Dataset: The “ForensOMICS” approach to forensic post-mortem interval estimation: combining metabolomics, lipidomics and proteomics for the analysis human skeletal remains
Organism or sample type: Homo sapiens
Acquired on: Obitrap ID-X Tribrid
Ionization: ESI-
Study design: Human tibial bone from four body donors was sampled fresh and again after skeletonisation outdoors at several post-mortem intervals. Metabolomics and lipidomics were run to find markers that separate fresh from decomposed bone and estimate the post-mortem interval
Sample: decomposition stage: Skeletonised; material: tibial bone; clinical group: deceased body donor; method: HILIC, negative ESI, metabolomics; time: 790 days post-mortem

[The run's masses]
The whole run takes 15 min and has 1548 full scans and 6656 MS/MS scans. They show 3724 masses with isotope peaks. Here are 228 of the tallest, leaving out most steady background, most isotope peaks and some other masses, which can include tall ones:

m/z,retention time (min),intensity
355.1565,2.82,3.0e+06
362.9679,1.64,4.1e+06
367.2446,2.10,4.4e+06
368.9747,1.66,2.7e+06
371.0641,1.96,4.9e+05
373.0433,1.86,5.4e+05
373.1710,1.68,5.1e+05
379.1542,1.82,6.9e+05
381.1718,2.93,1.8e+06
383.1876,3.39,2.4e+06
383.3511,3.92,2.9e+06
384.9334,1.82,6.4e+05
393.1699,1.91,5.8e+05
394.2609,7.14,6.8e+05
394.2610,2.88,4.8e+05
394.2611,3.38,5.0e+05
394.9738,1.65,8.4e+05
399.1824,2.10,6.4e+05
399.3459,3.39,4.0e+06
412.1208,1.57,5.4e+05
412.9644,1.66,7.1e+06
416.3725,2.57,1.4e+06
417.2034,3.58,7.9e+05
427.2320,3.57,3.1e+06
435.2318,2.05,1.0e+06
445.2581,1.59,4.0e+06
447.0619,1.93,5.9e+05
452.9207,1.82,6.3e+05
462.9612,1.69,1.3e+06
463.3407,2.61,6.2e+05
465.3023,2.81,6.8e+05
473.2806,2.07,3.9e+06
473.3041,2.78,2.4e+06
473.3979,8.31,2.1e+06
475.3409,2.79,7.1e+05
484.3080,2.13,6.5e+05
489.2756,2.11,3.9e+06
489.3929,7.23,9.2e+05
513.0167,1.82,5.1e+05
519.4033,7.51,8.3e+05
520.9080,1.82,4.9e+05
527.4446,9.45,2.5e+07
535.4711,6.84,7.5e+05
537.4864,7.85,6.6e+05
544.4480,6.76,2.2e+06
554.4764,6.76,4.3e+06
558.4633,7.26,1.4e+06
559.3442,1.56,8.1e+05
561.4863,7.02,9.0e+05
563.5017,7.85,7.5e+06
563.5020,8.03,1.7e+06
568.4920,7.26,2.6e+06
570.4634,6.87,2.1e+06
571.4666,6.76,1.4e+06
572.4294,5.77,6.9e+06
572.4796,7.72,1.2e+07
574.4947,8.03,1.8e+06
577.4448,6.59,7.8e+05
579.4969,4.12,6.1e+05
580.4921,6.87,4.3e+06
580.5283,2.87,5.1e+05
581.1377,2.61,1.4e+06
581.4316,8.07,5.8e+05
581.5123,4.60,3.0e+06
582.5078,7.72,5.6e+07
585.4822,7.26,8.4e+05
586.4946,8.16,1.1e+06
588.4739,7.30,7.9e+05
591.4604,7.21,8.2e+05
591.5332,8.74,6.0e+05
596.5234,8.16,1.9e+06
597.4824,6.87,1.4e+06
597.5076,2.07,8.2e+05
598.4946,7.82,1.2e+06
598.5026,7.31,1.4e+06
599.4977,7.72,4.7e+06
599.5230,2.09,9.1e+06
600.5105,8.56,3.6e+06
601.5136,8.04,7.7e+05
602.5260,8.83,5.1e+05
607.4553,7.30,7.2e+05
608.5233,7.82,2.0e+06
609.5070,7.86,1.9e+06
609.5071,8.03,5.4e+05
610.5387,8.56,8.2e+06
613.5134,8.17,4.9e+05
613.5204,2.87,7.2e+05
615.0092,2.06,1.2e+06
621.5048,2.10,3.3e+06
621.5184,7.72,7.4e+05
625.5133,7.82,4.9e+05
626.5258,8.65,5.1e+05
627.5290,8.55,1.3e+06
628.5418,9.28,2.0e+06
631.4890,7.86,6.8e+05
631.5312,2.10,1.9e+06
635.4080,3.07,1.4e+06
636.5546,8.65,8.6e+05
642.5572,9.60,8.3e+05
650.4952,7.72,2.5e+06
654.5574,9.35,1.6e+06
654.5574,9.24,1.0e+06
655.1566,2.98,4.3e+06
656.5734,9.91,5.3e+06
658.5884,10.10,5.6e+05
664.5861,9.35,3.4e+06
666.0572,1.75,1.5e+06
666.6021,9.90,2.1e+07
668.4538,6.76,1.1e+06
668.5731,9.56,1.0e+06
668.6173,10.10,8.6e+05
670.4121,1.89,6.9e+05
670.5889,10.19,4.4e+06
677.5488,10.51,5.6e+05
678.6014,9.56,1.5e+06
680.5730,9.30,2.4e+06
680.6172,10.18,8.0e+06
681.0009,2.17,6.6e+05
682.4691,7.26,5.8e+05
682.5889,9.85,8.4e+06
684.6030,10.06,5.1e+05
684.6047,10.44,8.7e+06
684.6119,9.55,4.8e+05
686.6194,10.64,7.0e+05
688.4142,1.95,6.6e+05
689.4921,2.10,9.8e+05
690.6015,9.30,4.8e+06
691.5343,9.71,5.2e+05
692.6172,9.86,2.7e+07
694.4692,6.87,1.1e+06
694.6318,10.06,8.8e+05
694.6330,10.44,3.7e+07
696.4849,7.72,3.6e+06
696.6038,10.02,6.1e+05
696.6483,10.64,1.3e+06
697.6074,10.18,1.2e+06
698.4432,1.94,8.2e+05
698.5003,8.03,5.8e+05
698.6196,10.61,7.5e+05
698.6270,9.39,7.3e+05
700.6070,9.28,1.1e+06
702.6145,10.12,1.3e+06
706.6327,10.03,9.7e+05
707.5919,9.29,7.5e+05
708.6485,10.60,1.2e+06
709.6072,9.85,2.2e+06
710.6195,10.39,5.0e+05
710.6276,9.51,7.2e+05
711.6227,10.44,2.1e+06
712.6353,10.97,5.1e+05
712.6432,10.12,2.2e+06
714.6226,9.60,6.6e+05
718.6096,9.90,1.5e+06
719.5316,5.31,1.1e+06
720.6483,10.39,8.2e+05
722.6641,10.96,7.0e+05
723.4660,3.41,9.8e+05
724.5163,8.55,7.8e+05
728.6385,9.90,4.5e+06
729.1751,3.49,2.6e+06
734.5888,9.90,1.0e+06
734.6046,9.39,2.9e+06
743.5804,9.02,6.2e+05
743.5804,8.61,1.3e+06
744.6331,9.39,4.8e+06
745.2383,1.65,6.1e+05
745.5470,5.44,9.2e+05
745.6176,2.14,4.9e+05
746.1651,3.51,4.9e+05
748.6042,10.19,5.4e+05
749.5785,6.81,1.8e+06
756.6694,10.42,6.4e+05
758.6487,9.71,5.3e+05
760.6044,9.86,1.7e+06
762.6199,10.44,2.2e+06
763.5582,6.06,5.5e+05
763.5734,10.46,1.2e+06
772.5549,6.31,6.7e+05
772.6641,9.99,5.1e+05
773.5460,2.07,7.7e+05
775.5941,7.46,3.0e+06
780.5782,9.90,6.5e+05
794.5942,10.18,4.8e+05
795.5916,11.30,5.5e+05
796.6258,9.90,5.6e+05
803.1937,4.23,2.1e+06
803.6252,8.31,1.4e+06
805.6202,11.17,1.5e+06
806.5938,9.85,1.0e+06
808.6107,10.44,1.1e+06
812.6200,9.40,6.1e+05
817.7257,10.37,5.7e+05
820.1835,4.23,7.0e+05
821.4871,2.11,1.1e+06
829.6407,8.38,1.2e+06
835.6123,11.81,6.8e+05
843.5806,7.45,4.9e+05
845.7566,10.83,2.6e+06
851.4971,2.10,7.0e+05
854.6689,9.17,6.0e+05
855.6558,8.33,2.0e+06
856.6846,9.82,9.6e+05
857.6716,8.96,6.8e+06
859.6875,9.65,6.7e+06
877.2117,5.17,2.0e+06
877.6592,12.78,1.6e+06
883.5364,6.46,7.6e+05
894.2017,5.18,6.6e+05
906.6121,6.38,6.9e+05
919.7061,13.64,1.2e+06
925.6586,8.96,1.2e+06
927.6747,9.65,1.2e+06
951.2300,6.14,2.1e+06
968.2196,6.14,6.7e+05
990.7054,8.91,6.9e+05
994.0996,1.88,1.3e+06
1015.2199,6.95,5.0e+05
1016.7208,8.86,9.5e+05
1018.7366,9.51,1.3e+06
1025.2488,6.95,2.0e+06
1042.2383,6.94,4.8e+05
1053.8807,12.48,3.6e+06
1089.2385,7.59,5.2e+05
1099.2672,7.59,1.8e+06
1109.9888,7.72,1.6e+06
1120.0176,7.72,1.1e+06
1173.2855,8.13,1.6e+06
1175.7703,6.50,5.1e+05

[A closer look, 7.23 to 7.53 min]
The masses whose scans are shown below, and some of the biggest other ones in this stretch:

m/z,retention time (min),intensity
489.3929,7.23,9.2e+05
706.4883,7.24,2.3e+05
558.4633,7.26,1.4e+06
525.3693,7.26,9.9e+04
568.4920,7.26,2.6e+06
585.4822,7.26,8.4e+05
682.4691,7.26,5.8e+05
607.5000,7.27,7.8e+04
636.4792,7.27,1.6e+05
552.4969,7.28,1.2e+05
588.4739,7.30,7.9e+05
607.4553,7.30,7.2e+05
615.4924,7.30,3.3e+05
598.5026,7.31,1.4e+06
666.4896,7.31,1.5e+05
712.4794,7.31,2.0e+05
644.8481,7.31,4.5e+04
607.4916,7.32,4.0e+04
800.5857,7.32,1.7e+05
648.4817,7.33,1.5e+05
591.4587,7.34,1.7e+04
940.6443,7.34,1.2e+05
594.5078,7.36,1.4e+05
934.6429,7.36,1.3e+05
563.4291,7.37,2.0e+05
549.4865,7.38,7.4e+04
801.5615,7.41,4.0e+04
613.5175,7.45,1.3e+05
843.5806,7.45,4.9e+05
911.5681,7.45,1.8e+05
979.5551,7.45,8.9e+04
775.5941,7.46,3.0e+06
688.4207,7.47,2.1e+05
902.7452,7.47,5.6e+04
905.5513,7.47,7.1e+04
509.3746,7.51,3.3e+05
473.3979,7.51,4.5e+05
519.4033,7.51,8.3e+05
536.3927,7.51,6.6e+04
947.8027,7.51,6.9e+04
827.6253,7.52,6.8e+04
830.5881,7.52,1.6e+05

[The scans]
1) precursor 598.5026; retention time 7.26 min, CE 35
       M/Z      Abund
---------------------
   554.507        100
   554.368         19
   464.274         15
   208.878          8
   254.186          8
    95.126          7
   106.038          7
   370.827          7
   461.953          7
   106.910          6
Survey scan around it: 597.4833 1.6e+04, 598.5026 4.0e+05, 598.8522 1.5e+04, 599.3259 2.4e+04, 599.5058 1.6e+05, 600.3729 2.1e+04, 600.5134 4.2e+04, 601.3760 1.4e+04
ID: Ion formula C35H68NO6-; adduct and structure open. A better scan would help confirm this.

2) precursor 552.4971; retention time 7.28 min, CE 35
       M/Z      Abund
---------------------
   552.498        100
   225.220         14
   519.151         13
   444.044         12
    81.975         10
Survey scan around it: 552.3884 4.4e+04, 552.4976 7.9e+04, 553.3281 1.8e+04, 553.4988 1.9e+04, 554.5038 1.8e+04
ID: Appears at about the same time as scan 1, and together they fit one molecule, C34H67NO4, as [M+HCOO]- there and [M-H]- here. That would make the ion C34H66NO4-.

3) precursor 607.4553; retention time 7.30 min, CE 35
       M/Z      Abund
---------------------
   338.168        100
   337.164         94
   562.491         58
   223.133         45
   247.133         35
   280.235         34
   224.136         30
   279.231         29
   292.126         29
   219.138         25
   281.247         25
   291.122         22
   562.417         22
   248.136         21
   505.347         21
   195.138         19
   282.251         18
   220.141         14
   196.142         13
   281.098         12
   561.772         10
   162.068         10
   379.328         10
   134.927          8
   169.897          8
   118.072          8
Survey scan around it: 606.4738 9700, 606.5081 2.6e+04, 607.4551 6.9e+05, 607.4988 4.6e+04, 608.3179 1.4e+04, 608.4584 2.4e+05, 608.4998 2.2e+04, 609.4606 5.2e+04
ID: Ion formula probably C36H63O7-. A better scan would help confirm this.

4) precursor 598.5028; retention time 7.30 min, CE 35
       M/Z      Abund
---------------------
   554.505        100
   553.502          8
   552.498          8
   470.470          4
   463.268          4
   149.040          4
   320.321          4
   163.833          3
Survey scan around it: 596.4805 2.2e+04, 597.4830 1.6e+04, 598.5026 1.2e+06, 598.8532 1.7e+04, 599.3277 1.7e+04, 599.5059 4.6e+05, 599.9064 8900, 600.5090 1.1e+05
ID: Ion formula C35H68NO6-; adduct and structure open. A better scan would help confirm this.

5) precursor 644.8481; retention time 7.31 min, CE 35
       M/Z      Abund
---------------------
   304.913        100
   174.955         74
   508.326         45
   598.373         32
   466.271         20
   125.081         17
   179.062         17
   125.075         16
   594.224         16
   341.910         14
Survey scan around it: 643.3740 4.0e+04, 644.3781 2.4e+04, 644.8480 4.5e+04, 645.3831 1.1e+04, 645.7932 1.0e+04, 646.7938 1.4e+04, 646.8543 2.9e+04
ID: Likely inorganic or metal-containing ion. A better scan would help confirm this. (p = 0.78)

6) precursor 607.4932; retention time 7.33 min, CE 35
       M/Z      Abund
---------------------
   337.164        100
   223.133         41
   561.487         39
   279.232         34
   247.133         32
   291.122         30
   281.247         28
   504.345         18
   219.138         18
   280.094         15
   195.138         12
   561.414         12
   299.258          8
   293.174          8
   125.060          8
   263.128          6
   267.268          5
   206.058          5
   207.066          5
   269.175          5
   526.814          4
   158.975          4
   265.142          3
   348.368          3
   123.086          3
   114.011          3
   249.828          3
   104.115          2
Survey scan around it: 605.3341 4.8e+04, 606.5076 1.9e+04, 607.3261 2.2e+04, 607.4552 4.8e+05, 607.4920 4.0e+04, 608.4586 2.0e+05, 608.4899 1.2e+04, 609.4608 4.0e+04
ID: Ion formula C37H67O6-; adduct and structure open. (p = 0.98) The spectrum may be mixed.
Peaks: 125.060 = C7H9O2-; 195.138 = C12H19O2-; 207.066 = C11H11O4-; 219.138 = C14H19O2-; 223.133 = C13H19O3-; 247.133 = C15H19O3-; 263.128 = C15H19O4-; 267.268 = C18H35O-; 269.175 = C15H25O4-; 279.232 = C18H31O2-; 281.247 = C18H33O2-; 293.174 = C17H25O4-; 299.258 = C18H35O3-; 561.487 = C36H65O4- (CH2O2 lost)

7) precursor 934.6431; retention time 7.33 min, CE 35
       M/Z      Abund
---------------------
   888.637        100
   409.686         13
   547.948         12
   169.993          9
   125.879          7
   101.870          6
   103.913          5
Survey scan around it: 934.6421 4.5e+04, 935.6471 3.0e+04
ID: Ion formula probably C53H93NO10P-. A better scan would help confirm this. (p = 0.73).
Peaks: 888.637 = C52H91NO8P- (CH2O2 lost)

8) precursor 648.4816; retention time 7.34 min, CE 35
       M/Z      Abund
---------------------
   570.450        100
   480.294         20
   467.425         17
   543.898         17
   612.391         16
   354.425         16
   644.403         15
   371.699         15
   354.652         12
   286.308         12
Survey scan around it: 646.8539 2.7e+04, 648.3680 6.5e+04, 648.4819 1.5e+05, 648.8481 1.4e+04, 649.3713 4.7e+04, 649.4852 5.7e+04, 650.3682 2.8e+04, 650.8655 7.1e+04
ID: Tentative formulas, best first: C38H66NO7- 0.34. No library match.

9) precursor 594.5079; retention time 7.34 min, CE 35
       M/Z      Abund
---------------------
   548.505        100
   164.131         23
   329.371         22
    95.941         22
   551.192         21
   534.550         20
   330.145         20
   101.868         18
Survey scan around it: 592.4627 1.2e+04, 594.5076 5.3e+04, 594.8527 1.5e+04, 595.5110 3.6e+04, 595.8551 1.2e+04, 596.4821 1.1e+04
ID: Ion formula probably C36H68NO5-. Some main peaks are unassigned, so the spectrum may be mixed.

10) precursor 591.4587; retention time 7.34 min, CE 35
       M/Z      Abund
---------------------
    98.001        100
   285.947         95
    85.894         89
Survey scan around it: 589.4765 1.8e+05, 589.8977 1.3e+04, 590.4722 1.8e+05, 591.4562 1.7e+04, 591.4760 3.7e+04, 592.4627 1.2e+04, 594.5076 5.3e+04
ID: Ion formula probably C36H63O6-. A better scan would help confirm this. The spectrum may be mixed.

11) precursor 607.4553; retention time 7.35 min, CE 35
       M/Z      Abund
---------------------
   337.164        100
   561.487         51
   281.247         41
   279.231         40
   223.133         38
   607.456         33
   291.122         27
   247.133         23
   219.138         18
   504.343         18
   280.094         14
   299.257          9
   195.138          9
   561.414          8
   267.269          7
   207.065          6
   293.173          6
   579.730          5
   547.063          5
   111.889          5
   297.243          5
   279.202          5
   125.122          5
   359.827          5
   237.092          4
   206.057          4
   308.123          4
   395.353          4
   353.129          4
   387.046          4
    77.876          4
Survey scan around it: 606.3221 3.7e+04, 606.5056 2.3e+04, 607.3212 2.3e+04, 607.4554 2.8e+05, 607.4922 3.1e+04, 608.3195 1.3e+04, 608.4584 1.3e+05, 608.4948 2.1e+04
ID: C36H63O7-; most likely C36H64O7 as [M-H]-. No structure assigned. (p = 0.76).
Peaks: 195.138 = C12H19O2-; 207.065 = C11H11O4-; 219.138 = C14H19O2-; 223.133 = C13H19O3-; 237.092 = C16H13O2-; 247.133 = C15H19O3-; 267.269 = C18H35O-; 279.231 = C18H31O2-; 281.247 = C18H33O2-; 291.122 = C16H19O5-; 293.173 = C17H25O4-; 297.243 = C18H33O3-; 299.257 = C18H35O3-; 337.164 = C18H25O6-; 395.353 = C25H47O3-; 561.414 = C34H57O6- (C2H6O lost); 607.456 = C36H63O7- (precursor)

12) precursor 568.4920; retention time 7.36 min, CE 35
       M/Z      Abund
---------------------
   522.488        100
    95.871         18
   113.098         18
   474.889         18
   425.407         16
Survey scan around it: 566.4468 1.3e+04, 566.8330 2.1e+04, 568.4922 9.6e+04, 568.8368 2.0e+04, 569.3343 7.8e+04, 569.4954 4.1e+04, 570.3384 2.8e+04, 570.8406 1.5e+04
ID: Ion formula probably C34H66NO5-. (p = 0.72).
Peaks: 522.488 = C33H64NO3- (CH2O2 lost)

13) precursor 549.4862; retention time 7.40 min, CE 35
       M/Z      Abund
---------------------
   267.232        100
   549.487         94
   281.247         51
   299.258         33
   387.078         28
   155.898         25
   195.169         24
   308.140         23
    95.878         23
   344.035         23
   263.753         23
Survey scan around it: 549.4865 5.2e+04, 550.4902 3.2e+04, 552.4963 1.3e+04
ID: C35H65O4-; most likely C35H66O4 as [M-H]-. No structure assigned. (p = 0.92).
Structure candidates for C35H66O4 [M-H]-, most likely first: 10% 16-[(Z)-heptadec-10-enoyl]oxyoctadecanoic acid, CCCCCCC=CCCCCCCCCC(=O)OC(CC)CCCCCCCCCCCCCCC(=O)O; 8% 7-[(Z)-heptadec-10-enoyl]oxyoctadecanoic acid, CCCCCCC=CCCCCCCCCC(=O)OC(CCCCCCCCCCC)CCCCCC(=O)O; 8% 5-[(Z)-heptadec-10-enoyl]oxyoctadecanoic acid, CCCCCCC=CCCCCCCCCC(=O)OC(CCCCCCCCCCCCC)CCCC(=O)O; 8% 11-[(Z)-heptadec-10-enoyl]oxyoctadecanoic acid, CCCCCCC=CCCCCCCCCC(=O)OC(CCCCCCC)CCCCCCCCCC(=O)O; 7% 10-[(Z)-heptadec-10-enoyl]oxyoctadecanoic acid, CCCCCCC=CCCCCCCCCC(=O)OC(CCCCCCCC)CCCCCCCCC(=O)O; 59% something else
Peaks: 267.232 = C17H31O2-; 281.247 = C18H33O2-; 299.258 = C18H35O3-; 549.487 = C35H65O4- (precursor)

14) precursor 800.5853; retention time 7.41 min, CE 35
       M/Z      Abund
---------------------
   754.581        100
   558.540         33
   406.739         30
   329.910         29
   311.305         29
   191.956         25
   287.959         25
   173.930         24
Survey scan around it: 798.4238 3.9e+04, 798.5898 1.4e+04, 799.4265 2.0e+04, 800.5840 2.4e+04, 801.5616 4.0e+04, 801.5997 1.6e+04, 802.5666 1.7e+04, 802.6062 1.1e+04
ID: Ion formula C44H82NO11-; adduct and structure open. (p = 0.96). Likely class: Sphingolipids. A better scan would help confirm this.
Peaks: 558.540 = C34H72NO4-; 754.581 = C43H80NO9- (CH2O2 lost)

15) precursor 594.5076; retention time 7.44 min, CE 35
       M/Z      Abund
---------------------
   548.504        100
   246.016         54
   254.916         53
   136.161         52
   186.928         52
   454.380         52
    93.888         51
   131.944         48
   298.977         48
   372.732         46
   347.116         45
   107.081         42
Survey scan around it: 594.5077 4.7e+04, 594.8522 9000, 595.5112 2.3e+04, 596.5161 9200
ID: Ion formula probably C36H68NO5-. A better scan would help confirm this. Some main peaks are unassigned, so the spectrum may be mixed.

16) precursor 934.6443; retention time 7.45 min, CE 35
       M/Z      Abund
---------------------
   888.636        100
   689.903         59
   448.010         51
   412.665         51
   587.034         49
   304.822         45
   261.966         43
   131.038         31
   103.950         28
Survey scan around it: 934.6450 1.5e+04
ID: Ion formula probably C53H93NO10P-. A better scan would help confirm this. Some main peaks are unassigned, so the spectrum may be mixed.

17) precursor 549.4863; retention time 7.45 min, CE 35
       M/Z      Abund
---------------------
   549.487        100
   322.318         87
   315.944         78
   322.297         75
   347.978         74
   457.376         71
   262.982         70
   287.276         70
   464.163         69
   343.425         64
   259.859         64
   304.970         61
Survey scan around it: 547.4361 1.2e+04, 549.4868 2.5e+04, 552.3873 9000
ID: Ion formula probably C35H65O4-. A better scan would help confirm this. Some main peaks are unassigned, so the spectrum may be mixed.

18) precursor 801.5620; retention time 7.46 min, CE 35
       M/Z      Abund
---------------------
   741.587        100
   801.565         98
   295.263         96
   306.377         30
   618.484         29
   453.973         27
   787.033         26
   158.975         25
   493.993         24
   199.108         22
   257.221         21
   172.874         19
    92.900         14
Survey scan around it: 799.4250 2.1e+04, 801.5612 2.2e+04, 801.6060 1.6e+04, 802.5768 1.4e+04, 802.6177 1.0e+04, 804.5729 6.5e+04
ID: Ion formula probably C44H82O10P-. A better scan would help confirm this.

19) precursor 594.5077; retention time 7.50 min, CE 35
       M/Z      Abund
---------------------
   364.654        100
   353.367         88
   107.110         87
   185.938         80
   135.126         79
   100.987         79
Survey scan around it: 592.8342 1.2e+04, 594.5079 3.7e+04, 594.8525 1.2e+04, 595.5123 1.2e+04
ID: Ion formula probably C36H68NO5-. A better scan would help confirm this. Some main peaks are unassigned, so the spectrum may be mixed.

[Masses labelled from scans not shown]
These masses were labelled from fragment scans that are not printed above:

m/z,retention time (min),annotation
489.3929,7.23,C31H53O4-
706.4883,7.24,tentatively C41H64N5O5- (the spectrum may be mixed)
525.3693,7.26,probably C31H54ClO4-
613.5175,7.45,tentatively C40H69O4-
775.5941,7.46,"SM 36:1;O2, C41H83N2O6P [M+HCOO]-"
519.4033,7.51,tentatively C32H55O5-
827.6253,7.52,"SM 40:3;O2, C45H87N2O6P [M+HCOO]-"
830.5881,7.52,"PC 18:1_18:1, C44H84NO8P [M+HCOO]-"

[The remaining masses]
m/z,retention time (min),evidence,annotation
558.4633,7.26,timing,probably [M+Cl]- of the molecule that gives 568.4920 (tentatively C33H65NO3)
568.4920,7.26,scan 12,"tentatively C34H66NO5-, which with 558.4633, 585.4822 and 636.4792 fits [M+HCOO]- of C33H65NO3"
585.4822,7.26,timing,probably [M+NO3]- of the molecule that gives 568.4920 (tentatively C33H65NO3)
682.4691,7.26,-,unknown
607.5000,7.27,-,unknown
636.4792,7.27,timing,probably [M+HCOO+HCOONa]- of the molecule that gives 568.4920 (tentatively C33H65NO3)
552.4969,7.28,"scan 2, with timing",probably [M-H]- of the molecule that gives 598.5026 (C34H67NO4)
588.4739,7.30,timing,probably [M+Cl]- of the molecule that gives 598.5026 (C34H67NO4)
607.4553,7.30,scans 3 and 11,probably C36H64O7 [M-H]-
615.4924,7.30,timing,probably [M+NO3]- of the molecule that gives 598.5026 (C34H67NO4)
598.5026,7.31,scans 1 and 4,"probably C35H68NO6-, which with 552.4969, 588.4739, 615.4924 and 666.4896 fits [M+HCOO]- of C34H67NO4"
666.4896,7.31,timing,probably [M+HCOO+HCOONa]- of the molecule that gives 598.5026 (C34H67NO4)
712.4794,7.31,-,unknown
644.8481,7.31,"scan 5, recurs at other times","probably an inorganic or metal-containing ion (perhaps background, or a peak's tail)"
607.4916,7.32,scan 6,C37H67O6- (the spectrum may be mixed)
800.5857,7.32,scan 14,probably C44H82NO11-
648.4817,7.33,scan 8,unknown
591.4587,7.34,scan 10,tentatively C36H63O6- (the spectrum may be mixed)
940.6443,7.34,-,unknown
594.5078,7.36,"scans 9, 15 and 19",tentatively C36H68NO5- (the spectrum may be mixed)
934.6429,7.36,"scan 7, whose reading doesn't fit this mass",unknown
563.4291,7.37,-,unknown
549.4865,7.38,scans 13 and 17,probably C35H66O4 [M-H]-
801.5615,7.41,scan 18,tentatively C44H82O10P-
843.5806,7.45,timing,probably [M+HCOO+HCOONa]- of the molecule that gives 775.5941 (SM 36:1;O2)
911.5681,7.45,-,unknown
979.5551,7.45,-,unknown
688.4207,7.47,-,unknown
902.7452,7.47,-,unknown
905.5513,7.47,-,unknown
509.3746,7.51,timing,probably [M+Cl]- of the molecule that gives 519.4033 (tentatively C31H54O3)
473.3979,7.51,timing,probably [M-H]- of the molecule that gives 519.4033 (tentatively C31H54O3)
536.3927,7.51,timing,probably [M+NO3]- of the molecule that gives 519.4033 (tentatively C31H54O3)
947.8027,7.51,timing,probably [2M-H]- of the molecule that gives 519.4033 (tentatively C31H54O3)

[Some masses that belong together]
- At 7.26 min, 4 masses probably come from one molecule, C33H65NO3: 568.4920 [M+HCOO]-, 558.4633 [M+Cl]-, 585.4822 [M+NO3]- and 636.4792 [M+HCOO+HCOONa]-.
- At 7.31 min, 5 masses probably come from one molecule, C34H67NO4: 598.5026 [M+HCOO]-, 552.4969 [M-H]-, 588.4739 [M+Cl]-, 615.4924 [M+NO3]- and 666.4896 [M+HCOO+HCOONa]-.
- At 7.46 min, 2 masses probably come from one molecule, SM 36:1;O2 (C41H83N2O6P): 775.5941 [M+HCOO]- and 843.5806 [M+HCOO+HCOONa]-.
- At 7.51 min, 5 masses probably come from one molecule, C31H54O3: 519.4033 [M+HCOO]-, 473.3979 [M-H]-, 509.3746 [M+Cl]-, 536.3927 [M+NO3]- and 947.8027 [2M-H]-.